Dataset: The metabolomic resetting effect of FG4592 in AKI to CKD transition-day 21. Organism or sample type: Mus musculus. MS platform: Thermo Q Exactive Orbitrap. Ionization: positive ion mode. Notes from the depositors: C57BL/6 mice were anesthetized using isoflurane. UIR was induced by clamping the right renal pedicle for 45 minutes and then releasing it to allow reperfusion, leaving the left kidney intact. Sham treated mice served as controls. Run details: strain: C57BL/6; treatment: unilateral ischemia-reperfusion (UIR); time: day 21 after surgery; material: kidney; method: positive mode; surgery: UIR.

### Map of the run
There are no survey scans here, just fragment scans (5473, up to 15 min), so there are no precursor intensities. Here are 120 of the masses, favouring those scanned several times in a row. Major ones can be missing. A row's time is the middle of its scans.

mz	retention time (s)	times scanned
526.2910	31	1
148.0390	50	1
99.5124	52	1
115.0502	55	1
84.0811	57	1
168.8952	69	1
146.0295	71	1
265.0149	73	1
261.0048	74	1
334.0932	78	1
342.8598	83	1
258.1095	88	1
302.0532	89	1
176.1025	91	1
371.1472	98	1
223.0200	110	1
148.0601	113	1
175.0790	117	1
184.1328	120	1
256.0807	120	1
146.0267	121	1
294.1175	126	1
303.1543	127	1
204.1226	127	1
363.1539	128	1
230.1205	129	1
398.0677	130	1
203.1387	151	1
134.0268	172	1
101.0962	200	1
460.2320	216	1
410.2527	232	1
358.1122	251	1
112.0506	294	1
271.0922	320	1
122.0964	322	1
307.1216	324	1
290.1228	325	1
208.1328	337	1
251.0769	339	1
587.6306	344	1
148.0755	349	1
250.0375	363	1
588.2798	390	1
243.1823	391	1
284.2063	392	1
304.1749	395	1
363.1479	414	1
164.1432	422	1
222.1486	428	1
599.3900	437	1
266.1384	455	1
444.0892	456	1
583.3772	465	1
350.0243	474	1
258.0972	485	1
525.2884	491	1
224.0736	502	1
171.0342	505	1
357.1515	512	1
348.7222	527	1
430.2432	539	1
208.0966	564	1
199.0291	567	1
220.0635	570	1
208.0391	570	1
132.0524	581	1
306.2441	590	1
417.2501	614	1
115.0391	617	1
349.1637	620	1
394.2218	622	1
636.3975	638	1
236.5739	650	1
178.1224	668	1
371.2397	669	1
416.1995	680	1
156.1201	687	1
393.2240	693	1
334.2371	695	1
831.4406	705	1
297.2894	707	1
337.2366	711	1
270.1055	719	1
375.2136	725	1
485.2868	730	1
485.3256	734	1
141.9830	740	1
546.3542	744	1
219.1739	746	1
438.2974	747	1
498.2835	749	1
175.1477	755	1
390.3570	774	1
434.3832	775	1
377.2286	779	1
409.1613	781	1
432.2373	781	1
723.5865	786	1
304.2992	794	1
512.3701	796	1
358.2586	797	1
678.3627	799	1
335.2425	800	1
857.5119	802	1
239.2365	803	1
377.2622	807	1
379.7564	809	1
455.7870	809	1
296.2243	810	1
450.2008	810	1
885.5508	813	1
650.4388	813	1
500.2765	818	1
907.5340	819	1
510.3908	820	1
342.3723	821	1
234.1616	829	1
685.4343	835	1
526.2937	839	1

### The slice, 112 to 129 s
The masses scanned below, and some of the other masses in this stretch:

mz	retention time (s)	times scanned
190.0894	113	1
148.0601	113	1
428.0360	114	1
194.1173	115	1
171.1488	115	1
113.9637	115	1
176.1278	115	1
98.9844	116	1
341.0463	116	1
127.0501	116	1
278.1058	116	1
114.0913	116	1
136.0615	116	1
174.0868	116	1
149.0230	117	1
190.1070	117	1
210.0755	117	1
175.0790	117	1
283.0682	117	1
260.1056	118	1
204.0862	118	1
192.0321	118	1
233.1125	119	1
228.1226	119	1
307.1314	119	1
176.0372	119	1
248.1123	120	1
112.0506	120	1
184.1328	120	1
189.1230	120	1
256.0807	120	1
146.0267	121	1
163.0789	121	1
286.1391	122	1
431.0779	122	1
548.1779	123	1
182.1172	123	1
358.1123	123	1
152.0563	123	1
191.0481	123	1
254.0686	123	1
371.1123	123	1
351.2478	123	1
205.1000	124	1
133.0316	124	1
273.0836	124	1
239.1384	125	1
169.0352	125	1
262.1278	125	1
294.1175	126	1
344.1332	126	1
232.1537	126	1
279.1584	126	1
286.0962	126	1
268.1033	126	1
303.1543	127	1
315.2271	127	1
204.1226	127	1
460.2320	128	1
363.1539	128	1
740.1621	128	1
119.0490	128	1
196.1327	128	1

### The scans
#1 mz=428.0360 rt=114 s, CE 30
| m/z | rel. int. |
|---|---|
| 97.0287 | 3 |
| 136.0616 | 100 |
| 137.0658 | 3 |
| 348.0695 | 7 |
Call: [M+H]+ of C10H15N5O10P2; best candidate, uncertain: Adenosine 5'-diphosphate, Nc1ncnc2c1ncn2C1OC(COP(=O)(O)OP(=O)(O)O)C(O)C1O. Class: Purine nucleotides.
Candidates for C10H15N5O10P2 [M+H]+, with the chance of each: Adenosine 5'-diphosphate, Nc1ncnc2c1ncn2C1OC(COP(=O)(O)OP(=O)(O)O)C(O)C1O: 0.69; Adenosine 3',5'-diphosphate, Nc1ncnc2c1ncn2C1OC(COP(=O)(O)O)C(OP(=O)(O)O)C1O: 0.05; none of these: 0.26

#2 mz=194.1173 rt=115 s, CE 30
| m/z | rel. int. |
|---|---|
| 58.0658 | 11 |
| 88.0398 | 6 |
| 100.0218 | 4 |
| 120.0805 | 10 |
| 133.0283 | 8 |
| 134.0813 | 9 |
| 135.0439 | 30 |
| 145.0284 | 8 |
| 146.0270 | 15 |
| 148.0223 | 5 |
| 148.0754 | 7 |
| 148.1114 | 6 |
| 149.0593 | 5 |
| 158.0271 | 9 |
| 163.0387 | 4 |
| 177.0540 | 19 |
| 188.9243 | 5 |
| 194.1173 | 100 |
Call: C11H16NO2+; most likely C11H15NO2 as [M+H]+. No structure assigned. The spectrum may be mixed.

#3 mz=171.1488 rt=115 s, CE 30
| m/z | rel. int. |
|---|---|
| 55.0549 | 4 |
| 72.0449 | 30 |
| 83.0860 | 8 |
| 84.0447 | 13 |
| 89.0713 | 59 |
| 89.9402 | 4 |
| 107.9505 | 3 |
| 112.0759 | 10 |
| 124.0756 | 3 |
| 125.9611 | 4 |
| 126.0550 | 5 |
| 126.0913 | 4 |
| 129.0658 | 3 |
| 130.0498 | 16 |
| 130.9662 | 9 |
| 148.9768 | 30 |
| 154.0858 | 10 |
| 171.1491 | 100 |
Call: Tentative composition C9H19N2O+.
Annotated peaks: 171.1491 precursor; 126.0913 C7H12NO+ loss of C2H7N; 112.0759 C6H10NO+ loss of C3H9N; 89.0713 C3H9N2O+ loss of C6H10; 84.0447 C4H6NO+ loss of C5H13N; 83.0860 C6H11+ loss of C3H8N2O; 72.0449 C3H6NO+ loss of C6H13N; 55.0549 C4H7+ loss of C5H12N2O
Candidates for C9H18N2O [M+H]+, with the chance of each: 3-Cyclohexyl-1,1-dimethylurea, CN(C)C(=O)NC1CCCCC1: 0.39; none of these: 0.61

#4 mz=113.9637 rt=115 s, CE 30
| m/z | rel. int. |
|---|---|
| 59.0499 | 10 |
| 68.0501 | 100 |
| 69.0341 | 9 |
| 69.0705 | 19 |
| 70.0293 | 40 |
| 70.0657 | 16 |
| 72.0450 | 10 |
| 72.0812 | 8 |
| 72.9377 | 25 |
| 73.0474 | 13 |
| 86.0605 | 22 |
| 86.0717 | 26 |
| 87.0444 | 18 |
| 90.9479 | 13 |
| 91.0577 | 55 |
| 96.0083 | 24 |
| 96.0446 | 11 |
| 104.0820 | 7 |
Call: Unknown. The spectrum may be mixed.

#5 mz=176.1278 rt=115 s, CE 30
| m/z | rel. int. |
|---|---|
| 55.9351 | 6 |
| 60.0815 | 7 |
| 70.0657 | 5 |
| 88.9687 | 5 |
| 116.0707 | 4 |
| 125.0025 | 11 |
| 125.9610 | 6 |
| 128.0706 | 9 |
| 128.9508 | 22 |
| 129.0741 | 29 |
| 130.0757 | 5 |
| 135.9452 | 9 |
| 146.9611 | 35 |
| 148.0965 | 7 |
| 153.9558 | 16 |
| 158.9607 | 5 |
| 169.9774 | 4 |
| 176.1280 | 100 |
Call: Tentative composition C8H18NO3+.

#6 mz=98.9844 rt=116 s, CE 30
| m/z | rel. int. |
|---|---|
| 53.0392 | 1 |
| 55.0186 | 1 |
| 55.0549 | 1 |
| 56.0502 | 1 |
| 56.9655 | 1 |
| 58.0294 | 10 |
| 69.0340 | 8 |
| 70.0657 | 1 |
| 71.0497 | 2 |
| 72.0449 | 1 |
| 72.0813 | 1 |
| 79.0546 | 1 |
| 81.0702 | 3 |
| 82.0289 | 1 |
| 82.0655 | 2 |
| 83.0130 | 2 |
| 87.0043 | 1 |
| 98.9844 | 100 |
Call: Unknown.

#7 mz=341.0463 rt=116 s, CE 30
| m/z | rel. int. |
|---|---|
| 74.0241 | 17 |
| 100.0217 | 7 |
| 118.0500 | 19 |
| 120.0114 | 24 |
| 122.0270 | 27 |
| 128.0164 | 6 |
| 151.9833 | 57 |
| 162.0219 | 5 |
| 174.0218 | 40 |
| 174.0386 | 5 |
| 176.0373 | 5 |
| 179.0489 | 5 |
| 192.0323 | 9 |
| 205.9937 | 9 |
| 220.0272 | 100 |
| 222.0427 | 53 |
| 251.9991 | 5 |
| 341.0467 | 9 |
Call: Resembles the [M+H]+ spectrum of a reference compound (CC(NC(CSSCC(N)C(=O)O)C(=O)O)C(=O)O, m/z 313.0523); the precursor differs by +CO. (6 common, 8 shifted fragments) Formula C10H16N2O7S2, [M+H]+. The link is tentative.
Annotated peaks: 341.0467 precursor; 251.9991 C7H10NO5S2+ loss of C3H7NO2; 222.0427 C7H12NO5S+ loss of C3H5NO2S; 220.0272 C7H10NO5S+ loss of C3H7NO2S; 192.0323 C6H10NO4S+ loss of C4H7NO3S; 176.0373 C6H10NO3S+ loss of C4H7NO4S; 174.0218 C6H8NO3S+ loss of C4H9NO4S; 128.0164 C5H6NOS+; 122.0270 C3H8NO2S+; 120.0114 C3H6NO2S+; 118.0500 C4H8NO3+; 100.0217 C4H6NS+; 74.0241 C2H4NO2+

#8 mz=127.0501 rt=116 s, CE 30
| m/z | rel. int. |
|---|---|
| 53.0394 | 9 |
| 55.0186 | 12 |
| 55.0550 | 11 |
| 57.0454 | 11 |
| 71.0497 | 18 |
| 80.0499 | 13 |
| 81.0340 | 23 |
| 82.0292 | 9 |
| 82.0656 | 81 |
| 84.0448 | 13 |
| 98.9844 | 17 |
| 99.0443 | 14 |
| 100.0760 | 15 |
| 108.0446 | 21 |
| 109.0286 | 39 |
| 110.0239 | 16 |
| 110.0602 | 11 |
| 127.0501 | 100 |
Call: C5H7N2O2+; most likely C5H6N2O2 as [M+H]+. No structure assigned. The spectrum may be mixed.

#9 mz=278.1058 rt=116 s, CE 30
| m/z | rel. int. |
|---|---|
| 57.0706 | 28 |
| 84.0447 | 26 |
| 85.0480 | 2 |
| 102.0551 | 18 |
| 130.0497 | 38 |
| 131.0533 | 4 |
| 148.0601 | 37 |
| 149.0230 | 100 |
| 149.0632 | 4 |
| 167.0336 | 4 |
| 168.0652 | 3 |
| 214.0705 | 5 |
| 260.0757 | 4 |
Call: [M+H]+ of C10H16N2O7, probably .gamma.-Glutamyl-L-glutamic Acid, NC(CCC(=O)NC(CCC(=O)O)C(=O)O)C(=O)O. Class: Carboxylic acids and derivatives. What was isolated is the M+1 isotope of that ion.

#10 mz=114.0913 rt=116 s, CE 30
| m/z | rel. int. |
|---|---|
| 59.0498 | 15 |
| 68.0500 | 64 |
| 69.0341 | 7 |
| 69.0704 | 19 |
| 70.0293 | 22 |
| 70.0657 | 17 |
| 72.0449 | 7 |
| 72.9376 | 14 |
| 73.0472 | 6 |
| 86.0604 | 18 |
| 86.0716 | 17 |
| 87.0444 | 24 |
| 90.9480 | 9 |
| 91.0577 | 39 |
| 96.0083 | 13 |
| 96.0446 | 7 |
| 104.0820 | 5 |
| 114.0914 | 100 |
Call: C6H12NO+; most likely C6H11NO as [M+H]+. No structure assigned. The spectrum may be mixed.
Annotated peaks: 114.0914 precursor; 86.0604 C4H8NO+ loss of C2H4; 72.0449 C3H6NO+ loss of C3H6; 70.0657 C4H8N+ loss of C2H4O; 70.0293 C3H4NO+ loss of C3H8; 69.0704 C5H9+ loss of CH3NO; 69.0341 C4H5O+ loss of C2H7N; 68.0500 C4H6N+ loss of C2H6O; 59.0498 C3H7O+ loss of C3H5N
Candidates for C6H11NO [M+H]+, with the chance of each: Caprolactam, OC1=NCCCCC1: 0.35; 2-hydroxyhexanenitrile, CCCCC(O)C#N: 0.04; none of these: 0.61

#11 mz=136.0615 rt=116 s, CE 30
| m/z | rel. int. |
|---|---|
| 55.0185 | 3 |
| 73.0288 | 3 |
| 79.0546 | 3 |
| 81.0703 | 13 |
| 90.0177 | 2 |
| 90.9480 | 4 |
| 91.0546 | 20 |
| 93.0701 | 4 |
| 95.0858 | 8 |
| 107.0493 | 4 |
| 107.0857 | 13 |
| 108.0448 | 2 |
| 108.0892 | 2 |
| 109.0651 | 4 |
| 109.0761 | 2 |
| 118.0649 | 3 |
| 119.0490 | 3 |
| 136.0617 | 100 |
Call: Tentative composition C5H6N5+. May be an in-source fragment. The spectrum may be mixed.

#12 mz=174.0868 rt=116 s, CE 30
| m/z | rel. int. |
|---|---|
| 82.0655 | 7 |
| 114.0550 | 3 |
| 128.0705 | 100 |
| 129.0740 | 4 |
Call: Tentative composition C6H12N3O3+. This scan alone may not settle the call. The spectrum may be mixed.

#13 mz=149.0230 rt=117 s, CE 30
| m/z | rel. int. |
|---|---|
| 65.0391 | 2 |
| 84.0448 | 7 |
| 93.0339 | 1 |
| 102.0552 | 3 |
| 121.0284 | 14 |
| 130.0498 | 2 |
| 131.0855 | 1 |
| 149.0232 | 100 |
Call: Ion formula C8H5O3+; adduct and structure open.
Annotated peaks: 149.0232 precursor; 121.0284 C7H5O2+ loss of CO; 93.0339 C6H5O+ loss of C2O2; 65.0391 C5H5+ loss of C3O3

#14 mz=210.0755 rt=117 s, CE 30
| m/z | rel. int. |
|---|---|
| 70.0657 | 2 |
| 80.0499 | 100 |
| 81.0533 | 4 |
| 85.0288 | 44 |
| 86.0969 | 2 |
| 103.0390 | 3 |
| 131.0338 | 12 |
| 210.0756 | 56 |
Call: C10H12NO4+; most likely C10H12NO4 as [M]+. No structure assigned.
Annotated peaks: 210.0756 precursor; 131.0338 C5H7O4+ loss of C5H5N; 85.0288 C4H5O2+ loss of C6H7NO2; 80.0499 C5H6N+ loss of C5H6O4
Candidates for C10H12NO4 [M]+, with the chance of each: O=C(O)CCC(C(=O)O)[n+]1ccccc1 (in silico): 0.22; none of these: 0.78

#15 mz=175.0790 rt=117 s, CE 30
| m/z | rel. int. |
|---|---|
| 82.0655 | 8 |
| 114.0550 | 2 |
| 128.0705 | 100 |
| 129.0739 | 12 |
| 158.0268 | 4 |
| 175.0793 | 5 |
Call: C7H12NO4+; most likely C7H11NO4 as [M+H]+. No structure assigned. Class: Carboxylic acids and derivatives. What was isolated is the M+1 isotope of that ion.

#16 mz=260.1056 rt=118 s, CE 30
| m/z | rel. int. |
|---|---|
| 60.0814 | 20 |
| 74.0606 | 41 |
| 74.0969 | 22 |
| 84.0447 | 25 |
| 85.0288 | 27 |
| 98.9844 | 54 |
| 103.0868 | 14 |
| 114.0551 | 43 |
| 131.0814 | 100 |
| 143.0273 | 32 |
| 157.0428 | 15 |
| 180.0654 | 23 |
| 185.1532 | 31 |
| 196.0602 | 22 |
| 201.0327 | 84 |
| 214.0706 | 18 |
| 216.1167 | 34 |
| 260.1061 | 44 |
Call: Ion formula C10H18N3O3S+; adduct and structure open.
Annotated peaks: 260.1061 precursor; 216.1167 C9H18N3OS+ loss of CO2; 201.0327 C7H9N2O3S+ loss of C3H9N; 180.0654 C9H10NO3+; 157.0428 C6H9N2OS+ loss of C4H9NO2; 143.0273 C5H7N2OS+ loss of C5H11NO2; 131.0814 C5H11N2O2+ loss of C5H7NOS; 114.0551 C5H8NO2+ loss of C5H10N2OS; 103.0868 C4H11N2O+ loss of C6H7NO2S; 85.0288 C4H5O2+ loss of C6H13N3OS; 84.0447 C4H6NO+ loss of C6H12N2O2S; 74.0969 C4H12N+ loss of C6H6N2O3S; 74.0606 C3H8NO+ loss of C7H10N2O2S; 60.0814 C3H10N+

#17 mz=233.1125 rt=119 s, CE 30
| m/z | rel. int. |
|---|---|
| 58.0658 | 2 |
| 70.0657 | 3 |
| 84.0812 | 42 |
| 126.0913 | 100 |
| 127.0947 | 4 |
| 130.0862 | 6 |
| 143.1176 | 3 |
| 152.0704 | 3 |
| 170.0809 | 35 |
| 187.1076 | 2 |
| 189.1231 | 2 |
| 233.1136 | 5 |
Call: C9H17N2O5+; most likely C9H16N2O5 as [M+H]+. No structure assigned. Class: Carboxylic acids and derivatives.
Annotated peaks: 233.1136 precursor; 170.0809 C8H12NO3+ loss of CH5NO2; 130.0862 C6H12NO2+ loss of C3H5NO3; 126.0913 C7H12NO+ loss of C2H5NO4; 84.0812 C5H10N+ loss of C4H7NO5
Candidates for C9H16N2O5 [M+H]+, with the chance of each: 2-amino-6-[(2-carboxyacetyl)amino]hexanoic acid, NC(CCCCNC(=O)CC(=O)O)C(=O)O: 0.24; none of these: 0.76

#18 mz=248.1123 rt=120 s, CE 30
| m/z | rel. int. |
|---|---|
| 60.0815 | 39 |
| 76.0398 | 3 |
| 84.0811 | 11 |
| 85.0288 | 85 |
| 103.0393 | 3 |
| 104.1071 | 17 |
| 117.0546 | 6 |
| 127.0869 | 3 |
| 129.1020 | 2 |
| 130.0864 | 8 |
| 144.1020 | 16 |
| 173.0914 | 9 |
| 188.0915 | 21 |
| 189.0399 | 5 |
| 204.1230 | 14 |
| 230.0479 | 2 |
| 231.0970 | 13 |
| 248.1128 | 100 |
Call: Level 3: CAR 3:1;O2 | C10H17NO6 | [M+H]+.
Annotated peaks: 248.1128 precursor; 204.1230 C9H18NO4+ loss of CO2; 189.0399 C7H9O6+ loss of C3H9N; 188.0915 C8H14NO4+ loss of C2H4O2; 144.1020 C7H14NO2+ loss of C3H4O4; 130.0864 C6H12NO2+ loss of C4H6O4; 117.0546 C5H9O3+ loss of C5H9NO3; 104.1071 C5H14NO+ loss of C5H4O5; 85.0288 C4H5O2+ loss of C6H13NO4; 84.0811 C5H10N+ loss of C5H8O6; 60.0815 C3H10N+ loss of C7H8O6

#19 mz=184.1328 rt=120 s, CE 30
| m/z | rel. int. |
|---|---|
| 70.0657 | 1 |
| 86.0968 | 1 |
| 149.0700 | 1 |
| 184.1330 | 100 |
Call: Ion formula C10H18NO2+; adduct and structure open.
Annotated peaks: 184.1330 precursor; 86.0968 C5H12N+ loss of C5H6O2; 70.0657 C4H8N+ loss of C6H10O2

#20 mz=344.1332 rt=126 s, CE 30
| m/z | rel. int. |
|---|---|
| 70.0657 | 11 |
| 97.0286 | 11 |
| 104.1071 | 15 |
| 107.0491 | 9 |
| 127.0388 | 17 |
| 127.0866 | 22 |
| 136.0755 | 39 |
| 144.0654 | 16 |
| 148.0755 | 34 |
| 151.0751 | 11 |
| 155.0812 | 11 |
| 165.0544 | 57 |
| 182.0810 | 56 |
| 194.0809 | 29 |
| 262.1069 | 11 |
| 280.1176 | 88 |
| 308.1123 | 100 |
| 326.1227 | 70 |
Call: C15H22NO8+; most likely C15H21NO8 as [M+H]+. No structure assigned. Class: Carboxylic acids and derivatives.
Annotated peaks: 308.1123 C15H18NO6+ loss of 2 H2O; 280.1176 C14H18NO5+ loss of CH2O2 + H2O; 262.1069 C14H16NO4+; 194.0809 C10H12NO3+ loss of C5H10O5; 182.0810 C9H12NO3+ loss of C6H10O5; 165.0544 C9H9O3+ loss of C6H13NO5; 151.0751 C9H11O2+ loss of C6H11NO6; 148.0755 C9H10NO+ loss of C6H12O7; 144.0654 C6H10NO3+; 136.0755 C8H10NO+; 127.0388 C6H7O3+; 107.0491 C7H7O+; 104.1071 C5H14NO+; 97.0286 C5H5O2+; 70.0657 C4H8N+
Candidates for C15H21NO8 [M+H]+, with the chance of each: N-(1-deoxy-fructopyranos-1-yl)-tyrosine betaine, O=C(O)C(Cc1ccc(O)cc1)NCC1(O)OCC(O)C(O)C1O: 0.18; N-Fructosyl tyrosine, O=C(O)C(Cc1ccc(O)cc1)NCC1(O)OC(CO)C(O)C1O: 0.17; O=C(O)C(Cc1ccc(O)cc1)NCC(=O)C(O)C(O)C(O)CO: 0.03; none of these: 0.62

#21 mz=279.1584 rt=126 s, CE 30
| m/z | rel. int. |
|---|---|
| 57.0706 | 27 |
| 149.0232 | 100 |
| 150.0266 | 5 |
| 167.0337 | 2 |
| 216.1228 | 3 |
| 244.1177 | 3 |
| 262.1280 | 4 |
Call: [M+H]+ of C16H22O4; a weak lead is Dibutyl phthalate, CCCCOC(=O)c1ccccc1C(=O)OCCCC or something close to it. Class: Benzene and substituted derivatives.
Annotated peaks: 149.0232 C8H5O3+ loss of C8H18O; 57.0706 C4H9+

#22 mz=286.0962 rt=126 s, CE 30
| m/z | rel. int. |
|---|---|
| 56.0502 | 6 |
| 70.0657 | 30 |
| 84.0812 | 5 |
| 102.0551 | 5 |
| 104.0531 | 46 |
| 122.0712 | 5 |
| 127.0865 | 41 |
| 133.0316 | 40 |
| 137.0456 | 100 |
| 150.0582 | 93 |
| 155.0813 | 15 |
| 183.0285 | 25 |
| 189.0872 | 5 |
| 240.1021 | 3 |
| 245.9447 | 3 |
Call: Tentative formulas, best first: C10H16N5O3S+, score 0.58. If right, neutral C10H15N5O3S, [M+H]+. If C10H16N5O3S+: assigned ions: 155.0813 C7H11N2O2+, 150.0582 C5H12NO2S+, 137.0456 C5H5N4O+, 133.0316 C5H9O2S+, 127.0865 C6H11N2O+, 122.0712 C6H8N3+, 104.0531 C4H10NS+, 102.0551 C4H8NO2+, 84.0812 C5H10N+, 70.0657 C4H8N+, 56.0502 C3H6N+.

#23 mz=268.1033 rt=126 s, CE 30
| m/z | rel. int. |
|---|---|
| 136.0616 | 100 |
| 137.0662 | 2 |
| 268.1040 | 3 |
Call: [M+H]+ of C10H13N5O4; a weak lead is Adenosine, Nc1ncnc2c1ncn2C1OC(CO)C(O)C1O or something close to it.
Annotated peaks: 268.1040 precursor; 136.0616 C5H6N5+ loss of C5H8O4
Candidates for C10H13N5O4 [M+H]+, with the chance of each: Adenosine, Nc1ncnc2c1ncn2C1OC(CO)C(O)C1O: 0.28; none of these: 0.72

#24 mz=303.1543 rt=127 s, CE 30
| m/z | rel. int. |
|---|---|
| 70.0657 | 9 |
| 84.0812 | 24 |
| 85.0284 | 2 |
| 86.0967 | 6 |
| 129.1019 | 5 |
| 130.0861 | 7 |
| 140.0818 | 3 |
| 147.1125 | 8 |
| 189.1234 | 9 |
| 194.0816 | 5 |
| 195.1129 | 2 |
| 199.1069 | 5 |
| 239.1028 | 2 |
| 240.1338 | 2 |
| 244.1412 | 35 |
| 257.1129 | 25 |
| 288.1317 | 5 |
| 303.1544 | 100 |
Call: Tentative composition C13H23N2O6+. Another ion of the same compound would help confirm this.
Annotated peaks: 303.1544 precursor; 288.1317 C12H20N2O6+•; 257.1129 C11H17N2O5+ loss of C2H6O; 239.1028 C11H15N2O4+; 195.1129 C10H15N2O2+ loss of C3H8O4; 194.0816 C10H12NO3+; 189.1234 C8H17N2O3+ loss of C5H6O3; 147.1125 C6H15N2O2+ loss of C7H8O4; 130.0861 C6H12NO2+ loss of C7H11NO4; 129.1019 C6H13N2O+ loss of C7H10O5; 86.0967 C5H12N+; 85.0284 C4H5O2+; 84.0812 C5H10N+; 70.0657 C4H8N+

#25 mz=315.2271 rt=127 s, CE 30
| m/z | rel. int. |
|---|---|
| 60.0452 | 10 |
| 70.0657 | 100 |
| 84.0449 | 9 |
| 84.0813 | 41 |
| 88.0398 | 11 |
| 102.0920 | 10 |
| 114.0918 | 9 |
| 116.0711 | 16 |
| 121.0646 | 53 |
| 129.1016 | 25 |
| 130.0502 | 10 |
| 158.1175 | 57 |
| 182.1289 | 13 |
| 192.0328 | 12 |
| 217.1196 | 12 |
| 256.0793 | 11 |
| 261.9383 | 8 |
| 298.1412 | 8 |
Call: Tentative composition C16H31N2O4+.
Annotated peaks: 217.1196 C9H17N2O4+ loss of C7H14; 158.1175 C8H16NO2+ loss of C8H15NO2; 130.0502 C5H8NO3+ loss of C11H23NO; 129.1016 C6H13N2O+ loss of C10H18O3; 121.0646 C8H9O+; 116.0711 C5H10NO2+ loss of C11H21NO2; 114.0918 C6H12NO+; 102.0920 C5H12NO+; 88.0398 C3H6NO2+; 84.0813 C5H10N+; 84.0449 C4H6NO+; 70.0657 C4H8N+; 60.0452 C2H6NO+

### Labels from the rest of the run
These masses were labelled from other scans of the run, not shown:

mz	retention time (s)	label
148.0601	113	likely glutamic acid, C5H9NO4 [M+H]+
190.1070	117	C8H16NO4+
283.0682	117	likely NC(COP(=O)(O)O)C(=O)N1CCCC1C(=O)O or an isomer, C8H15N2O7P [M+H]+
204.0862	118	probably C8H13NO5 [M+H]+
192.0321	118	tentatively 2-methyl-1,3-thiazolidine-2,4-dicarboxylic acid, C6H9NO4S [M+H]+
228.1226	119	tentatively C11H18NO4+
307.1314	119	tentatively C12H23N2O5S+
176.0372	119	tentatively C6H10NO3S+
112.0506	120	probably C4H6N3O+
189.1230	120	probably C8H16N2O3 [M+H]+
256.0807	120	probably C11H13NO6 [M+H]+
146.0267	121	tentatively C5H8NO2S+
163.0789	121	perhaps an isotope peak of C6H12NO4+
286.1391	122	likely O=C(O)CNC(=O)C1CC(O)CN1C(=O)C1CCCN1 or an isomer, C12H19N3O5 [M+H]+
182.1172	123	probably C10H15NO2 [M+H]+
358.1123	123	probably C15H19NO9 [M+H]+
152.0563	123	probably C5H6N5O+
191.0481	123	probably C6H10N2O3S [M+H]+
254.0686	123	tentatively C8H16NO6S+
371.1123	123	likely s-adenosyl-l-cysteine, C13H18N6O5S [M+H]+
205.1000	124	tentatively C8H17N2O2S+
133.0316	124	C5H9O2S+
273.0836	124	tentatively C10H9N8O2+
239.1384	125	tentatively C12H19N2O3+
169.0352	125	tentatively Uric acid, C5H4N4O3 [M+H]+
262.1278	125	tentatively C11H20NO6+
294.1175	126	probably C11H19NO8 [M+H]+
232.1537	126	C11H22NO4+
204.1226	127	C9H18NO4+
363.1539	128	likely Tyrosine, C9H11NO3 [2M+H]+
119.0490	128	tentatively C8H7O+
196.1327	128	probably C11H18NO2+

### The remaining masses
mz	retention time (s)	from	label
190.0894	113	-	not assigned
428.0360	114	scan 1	tentatively Adenosine 5'-diphosphate, C10H15N5O10P2 [M+H]+
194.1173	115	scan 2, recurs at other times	probably C11H15NO2 [M+H]+ (the spectrum may be mixed) (perhaps background, or a peak's tail)
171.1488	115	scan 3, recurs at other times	tentatively C9H19N2O+ (perhaps background, or a peak's tail)
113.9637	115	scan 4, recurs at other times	not assigned (perhaps background, or a peak's tail)
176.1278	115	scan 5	tentatively C8H18NO3+
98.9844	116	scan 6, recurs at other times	not assigned (perhaps background, or a peak's tail)
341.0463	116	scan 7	probably C10H16N2O7S2 [M+H]+
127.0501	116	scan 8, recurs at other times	probably C5H6N2O2 [M+H]+ (the spectrum may be mixed) (perhaps background, or a peak's tail)
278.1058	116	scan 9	perhaps an isotope peak of C10H17N2O7+
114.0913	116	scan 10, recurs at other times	probably C6H11NO [M+H]+ (the spectrum may be mixed) (perhaps background, or a peak's tail)
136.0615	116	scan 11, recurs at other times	tentatively C5H6N5+ (the spectrum may be mixed) (perhaps background, or a peak's tail)
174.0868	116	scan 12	tentatively C6H12N3O3+ (the spectrum may be mixed)
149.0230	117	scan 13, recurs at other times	C8H5O3+ (perhaps background, or a peak's tail)
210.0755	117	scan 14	probably C10H12NO4 [M]+
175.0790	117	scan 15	perhaps an isotope peak of C7H12NO4+
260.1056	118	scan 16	C10H18N3O3S+
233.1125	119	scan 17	probably C9H16N2O5 [M+H]+
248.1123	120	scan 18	CAR 3:1;O2, C10H17NO6 [M+H]+
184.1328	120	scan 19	C10H18NO2+
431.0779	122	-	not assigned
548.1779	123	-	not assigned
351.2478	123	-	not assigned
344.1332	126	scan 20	probably C15H21NO8 [M+H]+
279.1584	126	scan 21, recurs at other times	tentatively Dibutyl phthalate or an isomer, C16H22O4 [M+H]+, usually a lab contaminant (perhaps background, or a peak's tail)
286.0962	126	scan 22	not assigned
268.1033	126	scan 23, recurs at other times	tentatively Adenosine or an isomer, C10H13N5O4 [M+H]+ (perhaps background, or a peak's tail)
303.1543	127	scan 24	tentatively C13H23N2O6+
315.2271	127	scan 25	tentatively C16H31N2O4+
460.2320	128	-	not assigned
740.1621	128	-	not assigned